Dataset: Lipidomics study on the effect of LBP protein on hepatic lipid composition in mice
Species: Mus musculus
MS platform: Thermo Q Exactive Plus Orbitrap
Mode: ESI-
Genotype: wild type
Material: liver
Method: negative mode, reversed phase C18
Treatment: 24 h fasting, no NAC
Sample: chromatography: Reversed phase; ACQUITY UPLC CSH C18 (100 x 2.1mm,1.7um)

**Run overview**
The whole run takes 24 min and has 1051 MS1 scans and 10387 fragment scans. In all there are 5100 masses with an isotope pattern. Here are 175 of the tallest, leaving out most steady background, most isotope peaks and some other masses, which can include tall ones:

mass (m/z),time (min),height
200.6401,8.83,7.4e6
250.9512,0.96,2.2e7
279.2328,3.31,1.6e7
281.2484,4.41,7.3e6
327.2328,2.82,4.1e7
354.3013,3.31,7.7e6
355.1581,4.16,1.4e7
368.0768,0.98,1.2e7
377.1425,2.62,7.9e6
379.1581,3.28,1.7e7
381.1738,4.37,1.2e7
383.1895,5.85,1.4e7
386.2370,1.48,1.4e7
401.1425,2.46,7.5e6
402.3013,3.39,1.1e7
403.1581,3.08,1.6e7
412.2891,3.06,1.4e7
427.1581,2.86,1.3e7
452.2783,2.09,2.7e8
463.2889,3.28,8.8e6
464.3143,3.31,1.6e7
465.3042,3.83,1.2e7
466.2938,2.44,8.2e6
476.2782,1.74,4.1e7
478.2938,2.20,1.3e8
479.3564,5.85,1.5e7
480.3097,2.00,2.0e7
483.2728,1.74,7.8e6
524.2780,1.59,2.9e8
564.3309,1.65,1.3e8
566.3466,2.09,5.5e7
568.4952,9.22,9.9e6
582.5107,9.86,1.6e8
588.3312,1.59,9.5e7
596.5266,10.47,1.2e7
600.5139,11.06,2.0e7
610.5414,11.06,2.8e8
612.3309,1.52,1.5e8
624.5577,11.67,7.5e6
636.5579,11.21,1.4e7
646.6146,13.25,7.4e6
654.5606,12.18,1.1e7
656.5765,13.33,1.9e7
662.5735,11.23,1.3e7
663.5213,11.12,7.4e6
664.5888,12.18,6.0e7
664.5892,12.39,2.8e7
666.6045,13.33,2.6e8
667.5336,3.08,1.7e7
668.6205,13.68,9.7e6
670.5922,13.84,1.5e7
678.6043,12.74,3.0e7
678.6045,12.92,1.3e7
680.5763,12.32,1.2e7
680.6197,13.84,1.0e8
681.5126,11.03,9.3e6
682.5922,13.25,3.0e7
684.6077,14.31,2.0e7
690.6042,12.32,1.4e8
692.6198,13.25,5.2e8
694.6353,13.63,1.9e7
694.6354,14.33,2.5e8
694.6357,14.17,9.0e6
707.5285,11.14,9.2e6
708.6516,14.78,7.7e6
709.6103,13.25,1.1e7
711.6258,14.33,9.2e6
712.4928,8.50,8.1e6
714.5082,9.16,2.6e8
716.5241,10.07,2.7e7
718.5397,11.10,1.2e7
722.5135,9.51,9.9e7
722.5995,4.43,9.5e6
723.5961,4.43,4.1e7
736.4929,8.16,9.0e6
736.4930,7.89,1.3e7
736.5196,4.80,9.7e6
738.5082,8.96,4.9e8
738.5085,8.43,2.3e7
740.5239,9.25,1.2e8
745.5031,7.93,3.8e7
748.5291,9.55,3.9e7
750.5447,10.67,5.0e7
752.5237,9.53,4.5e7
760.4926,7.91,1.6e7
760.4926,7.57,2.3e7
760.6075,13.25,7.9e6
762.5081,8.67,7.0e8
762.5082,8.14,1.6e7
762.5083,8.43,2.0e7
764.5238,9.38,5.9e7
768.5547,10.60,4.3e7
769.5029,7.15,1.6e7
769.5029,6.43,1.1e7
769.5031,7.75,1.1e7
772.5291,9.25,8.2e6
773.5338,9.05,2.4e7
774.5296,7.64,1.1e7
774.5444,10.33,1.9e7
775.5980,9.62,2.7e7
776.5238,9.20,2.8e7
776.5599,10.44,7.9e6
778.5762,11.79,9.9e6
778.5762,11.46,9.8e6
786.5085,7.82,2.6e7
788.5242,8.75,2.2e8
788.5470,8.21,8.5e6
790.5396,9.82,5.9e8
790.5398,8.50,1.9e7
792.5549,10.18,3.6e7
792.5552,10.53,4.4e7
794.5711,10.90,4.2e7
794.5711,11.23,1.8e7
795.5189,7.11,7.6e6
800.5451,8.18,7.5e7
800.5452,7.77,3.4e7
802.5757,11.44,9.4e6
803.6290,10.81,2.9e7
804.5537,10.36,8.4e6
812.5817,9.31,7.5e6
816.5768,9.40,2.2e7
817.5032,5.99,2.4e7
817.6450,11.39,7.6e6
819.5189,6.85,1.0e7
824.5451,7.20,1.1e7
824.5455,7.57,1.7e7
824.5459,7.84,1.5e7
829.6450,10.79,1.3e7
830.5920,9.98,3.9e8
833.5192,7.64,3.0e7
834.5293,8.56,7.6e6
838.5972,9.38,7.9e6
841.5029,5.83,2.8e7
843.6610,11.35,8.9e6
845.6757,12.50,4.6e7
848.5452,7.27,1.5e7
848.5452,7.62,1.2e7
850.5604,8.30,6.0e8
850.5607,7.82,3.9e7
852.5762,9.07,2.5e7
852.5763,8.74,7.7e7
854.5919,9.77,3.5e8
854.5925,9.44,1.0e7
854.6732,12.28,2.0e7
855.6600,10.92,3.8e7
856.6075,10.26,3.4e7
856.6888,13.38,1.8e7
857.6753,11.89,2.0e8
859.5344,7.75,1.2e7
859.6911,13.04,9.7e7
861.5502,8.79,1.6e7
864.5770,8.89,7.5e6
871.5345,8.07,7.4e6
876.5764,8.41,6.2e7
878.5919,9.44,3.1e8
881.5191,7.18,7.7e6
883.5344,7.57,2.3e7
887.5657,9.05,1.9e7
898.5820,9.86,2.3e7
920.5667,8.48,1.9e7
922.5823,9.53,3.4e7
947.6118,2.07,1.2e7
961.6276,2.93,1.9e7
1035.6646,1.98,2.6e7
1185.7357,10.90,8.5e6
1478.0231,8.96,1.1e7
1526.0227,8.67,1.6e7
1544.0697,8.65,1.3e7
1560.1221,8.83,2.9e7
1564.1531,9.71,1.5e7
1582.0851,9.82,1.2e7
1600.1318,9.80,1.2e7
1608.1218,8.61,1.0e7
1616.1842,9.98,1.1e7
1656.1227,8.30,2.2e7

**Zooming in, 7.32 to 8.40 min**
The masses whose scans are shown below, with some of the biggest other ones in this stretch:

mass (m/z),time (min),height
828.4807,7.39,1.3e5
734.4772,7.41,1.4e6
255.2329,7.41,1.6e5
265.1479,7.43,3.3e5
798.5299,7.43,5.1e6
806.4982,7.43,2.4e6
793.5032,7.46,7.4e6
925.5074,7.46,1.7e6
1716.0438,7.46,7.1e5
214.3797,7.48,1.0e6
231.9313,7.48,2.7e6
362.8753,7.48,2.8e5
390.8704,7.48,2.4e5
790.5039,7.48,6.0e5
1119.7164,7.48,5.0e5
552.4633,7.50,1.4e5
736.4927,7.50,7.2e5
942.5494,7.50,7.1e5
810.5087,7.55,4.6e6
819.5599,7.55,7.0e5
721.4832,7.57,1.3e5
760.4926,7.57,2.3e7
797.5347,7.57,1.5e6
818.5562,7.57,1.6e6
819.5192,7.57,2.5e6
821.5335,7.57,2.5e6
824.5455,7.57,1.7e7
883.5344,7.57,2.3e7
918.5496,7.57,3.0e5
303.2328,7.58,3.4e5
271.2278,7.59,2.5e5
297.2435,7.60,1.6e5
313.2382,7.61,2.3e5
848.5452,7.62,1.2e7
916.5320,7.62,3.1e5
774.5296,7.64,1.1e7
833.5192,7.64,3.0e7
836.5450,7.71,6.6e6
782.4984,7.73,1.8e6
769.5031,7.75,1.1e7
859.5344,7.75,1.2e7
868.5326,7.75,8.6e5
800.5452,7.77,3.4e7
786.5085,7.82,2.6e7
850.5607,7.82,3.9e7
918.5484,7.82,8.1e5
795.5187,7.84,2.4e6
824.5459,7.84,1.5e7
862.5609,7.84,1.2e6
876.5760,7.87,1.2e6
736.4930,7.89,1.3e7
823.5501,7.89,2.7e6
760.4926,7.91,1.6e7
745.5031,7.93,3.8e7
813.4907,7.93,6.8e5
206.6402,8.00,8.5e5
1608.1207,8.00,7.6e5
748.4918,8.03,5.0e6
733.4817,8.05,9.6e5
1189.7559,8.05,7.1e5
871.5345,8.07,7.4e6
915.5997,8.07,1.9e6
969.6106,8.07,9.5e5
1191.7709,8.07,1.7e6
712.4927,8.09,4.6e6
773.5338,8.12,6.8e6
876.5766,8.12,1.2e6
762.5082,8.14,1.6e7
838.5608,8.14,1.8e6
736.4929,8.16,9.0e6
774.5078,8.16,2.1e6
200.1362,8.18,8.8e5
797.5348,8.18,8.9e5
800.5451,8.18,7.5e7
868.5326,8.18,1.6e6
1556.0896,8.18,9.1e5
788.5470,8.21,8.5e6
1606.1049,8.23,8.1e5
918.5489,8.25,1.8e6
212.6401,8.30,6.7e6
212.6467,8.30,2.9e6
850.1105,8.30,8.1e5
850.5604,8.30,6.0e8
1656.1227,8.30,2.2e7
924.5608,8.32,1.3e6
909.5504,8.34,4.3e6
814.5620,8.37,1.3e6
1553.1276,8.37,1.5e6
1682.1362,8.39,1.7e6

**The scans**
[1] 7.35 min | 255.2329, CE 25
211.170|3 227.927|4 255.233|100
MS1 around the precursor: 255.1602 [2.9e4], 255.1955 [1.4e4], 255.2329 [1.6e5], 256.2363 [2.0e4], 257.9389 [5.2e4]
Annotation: The ion is C16H31O2-. May be an in-source fragment.

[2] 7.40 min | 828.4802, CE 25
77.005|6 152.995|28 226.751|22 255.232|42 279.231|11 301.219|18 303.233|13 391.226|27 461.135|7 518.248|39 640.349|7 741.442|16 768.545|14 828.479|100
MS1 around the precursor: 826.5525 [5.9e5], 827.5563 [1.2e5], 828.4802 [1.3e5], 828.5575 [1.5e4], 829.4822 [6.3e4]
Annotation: The ion is C44H72NNaO10P-. Another ion of the same compound would help confirm this.

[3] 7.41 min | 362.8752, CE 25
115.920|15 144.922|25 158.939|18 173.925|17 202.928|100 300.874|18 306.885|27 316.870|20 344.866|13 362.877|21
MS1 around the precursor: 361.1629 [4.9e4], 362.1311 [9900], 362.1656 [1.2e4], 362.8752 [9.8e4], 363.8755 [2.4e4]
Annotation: Reads as inorganic or metal-containing ion.

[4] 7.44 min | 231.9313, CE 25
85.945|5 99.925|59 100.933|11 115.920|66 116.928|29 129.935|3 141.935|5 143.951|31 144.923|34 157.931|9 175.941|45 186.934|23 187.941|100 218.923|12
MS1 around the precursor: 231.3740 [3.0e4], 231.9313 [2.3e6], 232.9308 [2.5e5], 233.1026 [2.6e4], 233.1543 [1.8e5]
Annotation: Reads as inorganic or metal-containing ion.

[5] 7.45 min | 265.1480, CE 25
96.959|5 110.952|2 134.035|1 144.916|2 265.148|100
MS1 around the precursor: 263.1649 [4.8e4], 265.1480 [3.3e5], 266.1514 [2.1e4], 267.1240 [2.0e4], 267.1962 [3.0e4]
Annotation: Best ion formula, uncertain: C12H25O4S-.

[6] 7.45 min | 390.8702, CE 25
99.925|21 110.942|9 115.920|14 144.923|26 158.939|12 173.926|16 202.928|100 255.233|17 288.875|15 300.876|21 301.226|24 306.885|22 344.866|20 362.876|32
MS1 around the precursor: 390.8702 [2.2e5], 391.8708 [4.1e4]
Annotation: Reads as inorganic or metal-containing ion.

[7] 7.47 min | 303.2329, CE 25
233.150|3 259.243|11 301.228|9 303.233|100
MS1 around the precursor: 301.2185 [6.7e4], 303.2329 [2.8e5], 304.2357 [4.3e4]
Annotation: Best ion formula, uncertain: C20H31O2-. May be an in-source fragment.

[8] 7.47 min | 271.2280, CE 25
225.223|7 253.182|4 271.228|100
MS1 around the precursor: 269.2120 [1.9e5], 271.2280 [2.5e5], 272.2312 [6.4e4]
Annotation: The ion is C16H31O3-. This scan alone may not settle the call.
Peaks: m/z 225.223 C15H29O- loss of CH2O2; m/z 271.228 C16H31O3- precursor

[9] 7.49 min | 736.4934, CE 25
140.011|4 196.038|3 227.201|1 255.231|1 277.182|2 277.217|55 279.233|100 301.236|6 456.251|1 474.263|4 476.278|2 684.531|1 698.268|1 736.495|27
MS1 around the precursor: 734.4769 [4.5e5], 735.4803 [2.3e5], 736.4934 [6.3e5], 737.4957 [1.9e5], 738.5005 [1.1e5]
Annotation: Lipid: PE 18:2_18:3 (C41H72NO8P, [M-H]-).
Peaks: m/z 277.217 C18H29O2-; m/z 279.233 C18H31O2-; m/z 474.263 C23H41NO7P-; m/z 736.495 C41H71NO8P- precursor

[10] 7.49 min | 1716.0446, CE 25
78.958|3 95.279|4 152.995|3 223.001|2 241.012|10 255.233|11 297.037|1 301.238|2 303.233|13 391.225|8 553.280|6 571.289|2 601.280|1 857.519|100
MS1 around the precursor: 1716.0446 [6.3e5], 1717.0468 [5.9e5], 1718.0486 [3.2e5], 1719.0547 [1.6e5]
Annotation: The ion is C90H157O26P2-. Another ion of the same compound would help confirm this. Some main peaks are unassigned, so the spectrum may be mixed.

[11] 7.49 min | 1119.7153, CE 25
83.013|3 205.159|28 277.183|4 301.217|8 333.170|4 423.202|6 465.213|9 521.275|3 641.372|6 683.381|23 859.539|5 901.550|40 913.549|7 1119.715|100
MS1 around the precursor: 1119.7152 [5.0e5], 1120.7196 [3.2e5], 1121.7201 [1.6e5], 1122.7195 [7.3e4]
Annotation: Likely formula C69H100O12 ([M-H]-, ion C69H99O12-). Class: Carboxylic acids and derivatives.
Peaks: m/z 205.159 C14H21O-; m/z 301.217 C20H29O2-; m/z 333.170 C19H25O5-; m/z 423.202 C22H31O8-; m/z 465.213 C24H33O9-; m/z 683.381 C39H55O10-; m/z 1119.715 C69H99O12- precursor

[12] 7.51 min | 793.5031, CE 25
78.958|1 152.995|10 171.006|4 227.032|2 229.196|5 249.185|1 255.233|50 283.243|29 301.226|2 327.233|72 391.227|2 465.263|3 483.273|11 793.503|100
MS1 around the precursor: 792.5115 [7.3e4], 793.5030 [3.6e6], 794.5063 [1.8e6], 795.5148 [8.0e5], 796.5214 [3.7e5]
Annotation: PG 16:0_22:6, C44H75O10P, [M-H]-; phosphatidylglycerol (or its isomer BMP) by its class-specific fragments.
Peaks: m/z 152.995 C3H6O5P-; m/z 171.006 C3H8O6P-; m/z 229.196 C17H25-; m/z 255.233 C16H31O2-; m/z 283.243 C21H31-; m/z 327.233 C22H31O2-; m/z 465.263 C22H42O8P-; m/z 483.273 C22H44O9P-; m/z 793.503 C44H74O10P- precursor

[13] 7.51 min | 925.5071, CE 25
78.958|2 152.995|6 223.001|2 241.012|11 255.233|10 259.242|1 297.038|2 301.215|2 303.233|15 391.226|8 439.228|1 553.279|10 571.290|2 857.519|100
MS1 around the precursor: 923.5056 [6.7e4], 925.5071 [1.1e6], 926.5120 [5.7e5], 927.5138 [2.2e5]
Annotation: Probably PI 36:4, C45H79O13P, as [M-H+HCOONa]-. Another ion of the same compound would help confirm this.
Peaks: m/z 255.233 C16H31O2-; m/z 303.233 C20H31O2-; m/z 391.226 C26H31O3-; m/z 857.519 C45H78O13P- loss of CHNaO2

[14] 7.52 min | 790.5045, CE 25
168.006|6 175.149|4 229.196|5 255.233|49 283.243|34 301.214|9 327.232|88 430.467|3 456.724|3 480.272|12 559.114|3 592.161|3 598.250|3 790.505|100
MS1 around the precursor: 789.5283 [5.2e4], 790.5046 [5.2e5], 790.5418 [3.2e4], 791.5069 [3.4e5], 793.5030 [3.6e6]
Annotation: Likely formula C44H74NO9P ([M-H]-, ion C44H73NO9P-).
Ranked candidates for C44H74NO9P [M-H]-: CCC=CCC=CCC=CCC=CCC=CCC=CCCC(=O)OC(COC(=O)CCCCCCCCCCCCCCC)COP(=O)(O)OCCNC=O (in silico) 9%; CCC=CCC=CCC=CCC=CCC=CCC=CCCC(=O)OCC(COP(=O)(O)OCCNC(=O)CCCCCCCCCCCCC)OC(=O)CC 3%; other 88%
Peaks: m/z 168.006 C3H7NO5P-; m/z 175.149 C13H19-; m/z 229.196 C17H25-; m/z 255.233 C16H31O2-; m/z 283.243 C21H31-; m/z 327.232 C22H31O2-; m/z 480.272 C22H43NO8P-; m/z 790.505 C44H73NO9P- precursor

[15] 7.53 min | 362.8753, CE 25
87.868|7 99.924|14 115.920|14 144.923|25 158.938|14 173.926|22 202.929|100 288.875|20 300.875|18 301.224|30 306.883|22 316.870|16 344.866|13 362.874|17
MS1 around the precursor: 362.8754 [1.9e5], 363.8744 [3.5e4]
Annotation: Reads as inorganic or metal-containing ion.

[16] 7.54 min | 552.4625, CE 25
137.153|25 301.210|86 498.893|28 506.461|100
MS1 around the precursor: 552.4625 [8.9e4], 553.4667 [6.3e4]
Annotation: Best ion formula, uncertain: C33H62NO5-. This scan alone may not settle the call. Some main peaks are unassigned, so the spectrum may be mixed.

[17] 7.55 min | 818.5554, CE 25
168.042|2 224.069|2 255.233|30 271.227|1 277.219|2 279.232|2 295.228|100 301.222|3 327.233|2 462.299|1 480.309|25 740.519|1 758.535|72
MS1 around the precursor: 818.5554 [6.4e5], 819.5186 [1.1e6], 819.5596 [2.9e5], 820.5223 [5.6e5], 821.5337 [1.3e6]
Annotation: [M+HCOO]- of PC 34:2;O, C42H80NO9P.
Peaks: m/z 255.233 C16H31O2-; m/z 295.228 C18H31O3-; m/z 480.309 C23H47NO7P-; m/z 758.535 C41H77NO9P- loss of C2H4O2

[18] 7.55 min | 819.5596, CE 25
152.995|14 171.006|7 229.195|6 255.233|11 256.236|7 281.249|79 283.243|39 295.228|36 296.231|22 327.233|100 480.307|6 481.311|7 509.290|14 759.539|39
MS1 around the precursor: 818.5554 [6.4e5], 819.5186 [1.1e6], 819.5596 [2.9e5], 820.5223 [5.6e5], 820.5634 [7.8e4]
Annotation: Tentatively the lipid PC 34:2;O (C42H80NO9P, [M+HCOO]-). The selected precursor is its M+1 isotope peak. The spectrum may be mixed.

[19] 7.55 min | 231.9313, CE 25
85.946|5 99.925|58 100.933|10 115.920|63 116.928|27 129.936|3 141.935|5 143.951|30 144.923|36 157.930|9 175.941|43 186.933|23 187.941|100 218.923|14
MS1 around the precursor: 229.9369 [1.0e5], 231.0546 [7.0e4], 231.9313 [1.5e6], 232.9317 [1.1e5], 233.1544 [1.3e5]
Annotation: Reads as inorganic or metal-containing ion.

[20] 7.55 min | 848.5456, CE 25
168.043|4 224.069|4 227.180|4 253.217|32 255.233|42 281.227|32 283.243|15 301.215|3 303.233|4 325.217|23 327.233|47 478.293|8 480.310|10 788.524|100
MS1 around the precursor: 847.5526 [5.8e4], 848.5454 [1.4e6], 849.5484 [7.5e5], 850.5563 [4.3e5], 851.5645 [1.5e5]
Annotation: Level 3: PC 16:1_22:6 | C46H78NO8P | [M+HCOO]-.
Peaks: m/z 168.043 C4H11NO4P-; m/z 253.217 C16H29O2-; m/z 255.233 C16H31O2-; m/z 281.227 C21H29-; m/z 283.243 C21H31-; m/z 303.233 C20H31O2-; m/z 325.217 C22H29O2-; m/z 327.233 C22H31O2-; m/z 478.293 C23H45NO7P-; m/z 788.524 C45H75NO8P- loss of C2H4O2

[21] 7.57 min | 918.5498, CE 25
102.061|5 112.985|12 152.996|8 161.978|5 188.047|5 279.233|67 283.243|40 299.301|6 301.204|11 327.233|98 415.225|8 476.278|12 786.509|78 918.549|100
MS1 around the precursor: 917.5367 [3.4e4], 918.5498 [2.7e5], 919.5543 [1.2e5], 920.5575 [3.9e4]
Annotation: Best ion formula, uncertain: C50H81NO12P-.
Peaks: m/z 152.996 C3H6O5P-; m/z 279.233 C18H31O2-; m/z 283.243 C21H31-; m/z 301.204 C19H27NO2-•; m/z 327.233 C22H31O2-; m/z 415.225 C21H36O6P-; m/z 476.278 C23H43NO7P-; m/z 786.509 C45H73NO8P-; m/z 918.549 C50H81NO12P- precursor

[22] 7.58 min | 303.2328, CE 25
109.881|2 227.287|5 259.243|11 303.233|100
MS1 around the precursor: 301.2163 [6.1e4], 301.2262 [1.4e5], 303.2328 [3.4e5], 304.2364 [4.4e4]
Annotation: Best ion formula, uncertain: C20H31O2-. May be an in-source fragment.
Peaks: m/z 259.243 C19H31- loss of CO2; m/z 303.233 C20H31O2- precursor

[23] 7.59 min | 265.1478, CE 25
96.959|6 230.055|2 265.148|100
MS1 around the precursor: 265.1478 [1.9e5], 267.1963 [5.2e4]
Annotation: Reads as inorganic or metal-containing ion. This scan alone may not settle the call.

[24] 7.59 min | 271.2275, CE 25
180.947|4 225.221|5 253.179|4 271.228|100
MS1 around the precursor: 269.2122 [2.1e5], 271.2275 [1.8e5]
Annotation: Best ion formula, uncertain: C16H31O3-.

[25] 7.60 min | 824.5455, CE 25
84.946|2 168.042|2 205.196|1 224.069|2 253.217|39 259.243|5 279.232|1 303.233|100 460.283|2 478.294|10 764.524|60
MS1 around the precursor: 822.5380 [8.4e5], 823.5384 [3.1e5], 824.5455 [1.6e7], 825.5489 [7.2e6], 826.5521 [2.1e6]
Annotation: PC 16:1_20:4, C44H78NO8P, [M+HCOO]-; phosphatidylcholine by its class-specific fragments.
Peaks: m/z 253.217 C16H29O2-; m/z 259.243 C19H31-; m/z 303.233 C20H31O2-; m/z 478.294 C23H45NO7P-; m/z 764.524 C43H75NO8P- loss of C2H4O2

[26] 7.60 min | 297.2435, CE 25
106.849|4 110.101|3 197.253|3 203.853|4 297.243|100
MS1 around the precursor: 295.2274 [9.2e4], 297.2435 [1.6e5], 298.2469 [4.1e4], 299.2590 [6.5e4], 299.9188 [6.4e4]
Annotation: Best ion formula, uncertain: C18H33O3-.

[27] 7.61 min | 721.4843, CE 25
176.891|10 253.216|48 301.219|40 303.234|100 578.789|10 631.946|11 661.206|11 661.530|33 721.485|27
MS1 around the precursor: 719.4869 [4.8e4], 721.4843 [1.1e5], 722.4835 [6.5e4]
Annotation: Best ion formula, uncertain: C38H72O10P-. The selected precursor is its M+2 isotope peak.

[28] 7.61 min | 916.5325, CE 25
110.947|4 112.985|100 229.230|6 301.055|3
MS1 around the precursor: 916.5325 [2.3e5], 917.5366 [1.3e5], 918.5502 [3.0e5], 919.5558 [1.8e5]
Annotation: Elutes with scan 20, and together they fit one molecule, C46H78NO8P, as [M+HCOO]- there and [M+HCOO+HCOONa]- here. That would make the ion C48H80NNaO12P-.
Peaks: m/z 112.985 C2H2NaO4-

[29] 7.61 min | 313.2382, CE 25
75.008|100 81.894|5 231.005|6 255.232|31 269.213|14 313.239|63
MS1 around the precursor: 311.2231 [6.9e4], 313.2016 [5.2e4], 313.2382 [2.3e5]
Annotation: Likely formula C18H34O4 ([M-H]-, ion C18H33O4-).

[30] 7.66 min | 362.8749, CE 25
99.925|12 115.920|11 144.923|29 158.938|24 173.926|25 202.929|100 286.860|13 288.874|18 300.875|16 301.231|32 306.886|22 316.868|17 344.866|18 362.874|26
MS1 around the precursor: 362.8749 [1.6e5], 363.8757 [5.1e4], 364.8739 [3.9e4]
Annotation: Reads as inorganic or metal-containing ion.

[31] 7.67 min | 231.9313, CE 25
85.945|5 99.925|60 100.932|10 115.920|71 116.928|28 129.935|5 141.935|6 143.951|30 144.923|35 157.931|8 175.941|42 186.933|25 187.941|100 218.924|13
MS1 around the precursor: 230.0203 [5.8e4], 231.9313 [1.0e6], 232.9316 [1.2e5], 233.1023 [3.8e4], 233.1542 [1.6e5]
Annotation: Reads as inorganic or metal-containing ion.

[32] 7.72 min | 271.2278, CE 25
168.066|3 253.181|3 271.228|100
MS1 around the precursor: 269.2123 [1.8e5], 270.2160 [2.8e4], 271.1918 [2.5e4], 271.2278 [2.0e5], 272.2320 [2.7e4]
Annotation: Best ion formula, uncertain: C16H31O3-. This scan alone may not settle the call.

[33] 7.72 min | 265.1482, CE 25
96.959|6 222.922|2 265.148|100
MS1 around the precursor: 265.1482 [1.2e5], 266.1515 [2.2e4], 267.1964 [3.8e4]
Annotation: Reads as inorganic or metal-containing ion. This scan alone may not settle the call.

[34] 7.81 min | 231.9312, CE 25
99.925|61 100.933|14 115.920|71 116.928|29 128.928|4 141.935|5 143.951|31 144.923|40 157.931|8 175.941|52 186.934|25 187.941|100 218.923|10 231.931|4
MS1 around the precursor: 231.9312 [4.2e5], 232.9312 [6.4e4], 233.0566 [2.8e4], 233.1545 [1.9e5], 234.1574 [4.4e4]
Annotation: Reads as inorganic or metal-containing ion.

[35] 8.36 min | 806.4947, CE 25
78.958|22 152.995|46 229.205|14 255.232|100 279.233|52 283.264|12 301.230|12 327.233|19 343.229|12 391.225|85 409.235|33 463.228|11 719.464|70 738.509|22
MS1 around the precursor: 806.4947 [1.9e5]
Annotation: Tentatively the lipid PS 38:6 (C44H74NO10P, [M-H]-).
Peaks: m/z 78.958 O3P-; m/z 152.995 C3H6O5P-; m/z 255.232 C16H31O2-; m/z 279.233 C18H31O2-; m/z 283.264 C18H35O2-; m/z 327.233 C22H31O2-; m/z 343.229 C25H29N-•; m/z 391.225 C19H36O6P-; m/z 409.235 C19H38O7P-; m/z 719.464 C41H68O8P- loss of C3H5NO2

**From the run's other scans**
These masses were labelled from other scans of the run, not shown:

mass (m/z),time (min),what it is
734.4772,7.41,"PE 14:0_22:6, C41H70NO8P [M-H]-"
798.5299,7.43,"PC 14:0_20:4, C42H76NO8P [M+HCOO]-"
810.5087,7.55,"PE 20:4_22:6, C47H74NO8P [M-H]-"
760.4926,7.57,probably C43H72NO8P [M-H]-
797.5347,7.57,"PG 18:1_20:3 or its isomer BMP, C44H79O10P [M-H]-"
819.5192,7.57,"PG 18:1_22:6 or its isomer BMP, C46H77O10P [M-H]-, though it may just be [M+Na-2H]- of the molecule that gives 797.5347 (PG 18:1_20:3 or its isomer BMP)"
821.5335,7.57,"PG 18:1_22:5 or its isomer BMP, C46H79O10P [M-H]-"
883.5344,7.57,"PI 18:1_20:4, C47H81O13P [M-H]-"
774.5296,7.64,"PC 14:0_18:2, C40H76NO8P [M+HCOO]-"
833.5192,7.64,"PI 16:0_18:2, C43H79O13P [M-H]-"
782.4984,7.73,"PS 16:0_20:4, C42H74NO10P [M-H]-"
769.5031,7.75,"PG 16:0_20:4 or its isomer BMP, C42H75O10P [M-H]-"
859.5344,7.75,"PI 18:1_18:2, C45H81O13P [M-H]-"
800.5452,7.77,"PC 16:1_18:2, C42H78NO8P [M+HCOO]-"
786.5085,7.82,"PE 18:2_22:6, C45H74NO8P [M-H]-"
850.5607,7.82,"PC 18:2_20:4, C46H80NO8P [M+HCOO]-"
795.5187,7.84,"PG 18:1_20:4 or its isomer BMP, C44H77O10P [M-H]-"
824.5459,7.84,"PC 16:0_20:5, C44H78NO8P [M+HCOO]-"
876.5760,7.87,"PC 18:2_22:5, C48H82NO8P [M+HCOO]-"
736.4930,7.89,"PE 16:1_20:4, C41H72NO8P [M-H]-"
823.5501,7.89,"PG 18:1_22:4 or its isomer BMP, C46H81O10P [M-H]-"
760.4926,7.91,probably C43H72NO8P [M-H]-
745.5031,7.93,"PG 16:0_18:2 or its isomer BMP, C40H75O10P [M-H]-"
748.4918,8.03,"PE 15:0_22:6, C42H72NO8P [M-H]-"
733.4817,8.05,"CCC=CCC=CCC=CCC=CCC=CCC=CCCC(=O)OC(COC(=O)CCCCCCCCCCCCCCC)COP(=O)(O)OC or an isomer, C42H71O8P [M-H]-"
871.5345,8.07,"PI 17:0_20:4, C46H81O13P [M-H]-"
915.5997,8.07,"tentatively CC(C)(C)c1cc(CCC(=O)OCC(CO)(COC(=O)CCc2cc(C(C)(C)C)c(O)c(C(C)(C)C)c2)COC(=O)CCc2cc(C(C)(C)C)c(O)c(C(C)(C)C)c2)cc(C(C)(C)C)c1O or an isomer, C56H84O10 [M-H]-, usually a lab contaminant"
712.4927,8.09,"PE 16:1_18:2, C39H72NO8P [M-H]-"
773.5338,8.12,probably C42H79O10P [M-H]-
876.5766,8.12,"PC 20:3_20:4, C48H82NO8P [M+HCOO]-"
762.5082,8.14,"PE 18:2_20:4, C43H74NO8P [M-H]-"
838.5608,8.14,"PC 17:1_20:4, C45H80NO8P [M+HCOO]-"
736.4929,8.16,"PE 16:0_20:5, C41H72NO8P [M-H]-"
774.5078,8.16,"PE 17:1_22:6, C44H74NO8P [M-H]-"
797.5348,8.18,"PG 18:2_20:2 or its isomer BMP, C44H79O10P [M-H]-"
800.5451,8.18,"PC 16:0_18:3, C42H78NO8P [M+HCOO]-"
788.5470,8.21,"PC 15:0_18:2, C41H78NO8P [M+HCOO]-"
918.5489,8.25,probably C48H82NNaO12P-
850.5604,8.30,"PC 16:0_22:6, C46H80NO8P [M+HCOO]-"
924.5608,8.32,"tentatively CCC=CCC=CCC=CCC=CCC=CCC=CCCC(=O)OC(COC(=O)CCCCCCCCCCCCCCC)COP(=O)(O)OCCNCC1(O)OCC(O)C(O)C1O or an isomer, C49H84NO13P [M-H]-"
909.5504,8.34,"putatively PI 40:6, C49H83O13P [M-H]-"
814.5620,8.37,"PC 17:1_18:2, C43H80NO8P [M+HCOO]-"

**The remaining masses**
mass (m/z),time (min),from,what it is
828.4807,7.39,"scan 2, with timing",probably [M+Na-2H]- of the molecule that gives 806.4982 (tentatively PS 38:6)
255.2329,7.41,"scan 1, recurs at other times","probably C16H31O2- (perhaps background, or a peak's tail)"
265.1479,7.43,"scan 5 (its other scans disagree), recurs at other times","tentatively C12H25O4S- (perhaps background, or a peak's tail)"
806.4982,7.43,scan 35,"tentatively PS 38:6, C44H74NO10P [M-H]-"
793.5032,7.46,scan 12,"PG 16:0_22:6 or its isomer BMP, C44H75O10P [M-H]-"
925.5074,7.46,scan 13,"likely PI 36:4, C45H79O13P [M-H+HCOONa]-"
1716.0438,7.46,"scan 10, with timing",probably [2M-H]- of the molecule that gives 925.5074 (likely PI 36:4)
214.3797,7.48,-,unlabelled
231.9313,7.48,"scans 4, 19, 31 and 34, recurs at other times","probably an inorganic or metal-containing ion (perhaps background, or a peak's tail)"
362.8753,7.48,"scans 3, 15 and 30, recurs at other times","probably an inorganic or metal-containing ion (perhaps background, or a peak's tail)"
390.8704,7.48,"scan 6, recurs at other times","probably an inorganic or metal-containing ion (perhaps background, or a peak's tail)"
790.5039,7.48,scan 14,probably C44H74NO9P [M-H]-
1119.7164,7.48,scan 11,probably C69H100O12 [M-H]-
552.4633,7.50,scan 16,tentatively C33H62NO5- (the spectrum may be mixed)
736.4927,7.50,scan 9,"PE 18:2_18:3, C41H72NO8P [M-H]-"
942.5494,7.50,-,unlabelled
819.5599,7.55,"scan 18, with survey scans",probably an isotope peak of 818.5562
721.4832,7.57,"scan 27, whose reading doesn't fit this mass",unlabelled
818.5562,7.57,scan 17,"PC 34:2;O, C42H80NO9P [M+HCOO]-"
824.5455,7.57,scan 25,"PC 16:1_20:4, C44H78NO8P [M+HCOO]-"
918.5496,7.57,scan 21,tentatively C50H81NO12P-
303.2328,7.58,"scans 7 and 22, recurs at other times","tentatively C20H31O2- (perhaps background, or a peak's tail)"
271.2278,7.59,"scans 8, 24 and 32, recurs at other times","probably C16H31O3- (perhaps background, or a peak's tail)"
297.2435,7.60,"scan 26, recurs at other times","tentatively C18H33O3- (perhaps background, or a peak's tail)"
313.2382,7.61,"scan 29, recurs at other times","probably C18H34O4 [M-H]- (perhaps background, or a peak's tail)"
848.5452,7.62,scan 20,"PC 16:1_22:6, C46H78NO8P [M+HCOO]-"
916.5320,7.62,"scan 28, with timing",probably [M+HCOO+HCOONa]- of the molecule that gives 848.5452 (PC 16:1_22:6)
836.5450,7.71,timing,probably [M-H+CH3COONa]- of the molecule that gives 800.5452 (PC 16:1_18:2)
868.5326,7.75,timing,probably [M+HCOO+HCOONa]- of the molecule that gives 800.5452 (PC 16:1_18:2)
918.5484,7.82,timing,probably [M+HCOO+HCOONa]- of the molecule that gives 850.5607 (PC 18:2_20:4)
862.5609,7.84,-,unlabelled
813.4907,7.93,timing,probably [M-H+HCOONa]- of the molecule that gives 745.5031 (PG 16:0_18:2 or its isomer BMP)
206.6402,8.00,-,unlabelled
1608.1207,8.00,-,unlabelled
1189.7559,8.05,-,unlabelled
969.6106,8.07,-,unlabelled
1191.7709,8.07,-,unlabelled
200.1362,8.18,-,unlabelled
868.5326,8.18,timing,probably [M+HCOO+HCOONa]- of the molecule that gives 800.5451 (PC 16:0_18:3)
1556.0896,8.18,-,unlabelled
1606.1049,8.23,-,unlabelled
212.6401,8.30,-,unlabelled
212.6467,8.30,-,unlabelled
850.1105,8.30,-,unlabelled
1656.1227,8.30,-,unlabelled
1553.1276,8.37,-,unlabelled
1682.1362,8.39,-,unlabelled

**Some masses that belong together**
- At 7.43 min, 2 masses probably come from one molecule, tentatively PS 38:6 (C44H74NO10P): 806.4982 [M-H]- and 828.4807 [M+Na-2H]-.
- At 7.46 min, 2 masses probably come from one molecule, likely PI 36:4 (C45H79O13P): 925.5074 [M-H+HCOONa]- and 1716.0438 [2M-H]-.
- At 7.62 min, 2 masses probably come from one molecule, PC 16:1_22:6 (C46H78NO8P): 848.5452 [M+HCOO]- and 916.5320 [M+HCOO+HCOONa]-.
- At 7.77 min, 3 masses probably come from one molecule, PC 16:1_18:2 (C42H78NO8P): 800.5452 [M+HCOO]-, 836.5450 [M-H+CH3COONa]- and 868.5326 [M+HCOO+HCOONa]-.
- At 7.82 min, 2 masses probably come from one molecule, PC 18:2_20:4 (C46H80NO8P): 850.5607 [M+HCOO]- and 918.5484 [M+HCOO+HCOONa]-.
- At 7.93 min, 2 masses probably come from one molecule, PG 16:0_18:2 or its isomer BMP (C40H75O10P): 745.5031 [M-H]- and 813.4907 [M-H+HCOONa]-.
- At 8.18 min, 2 masses probably come from one molecule, PC 16:0_18:3 (C42H78NO8P): 800.5451 [M+HCOO]- and 868.5326 [M+HCOO+HCOONa]-.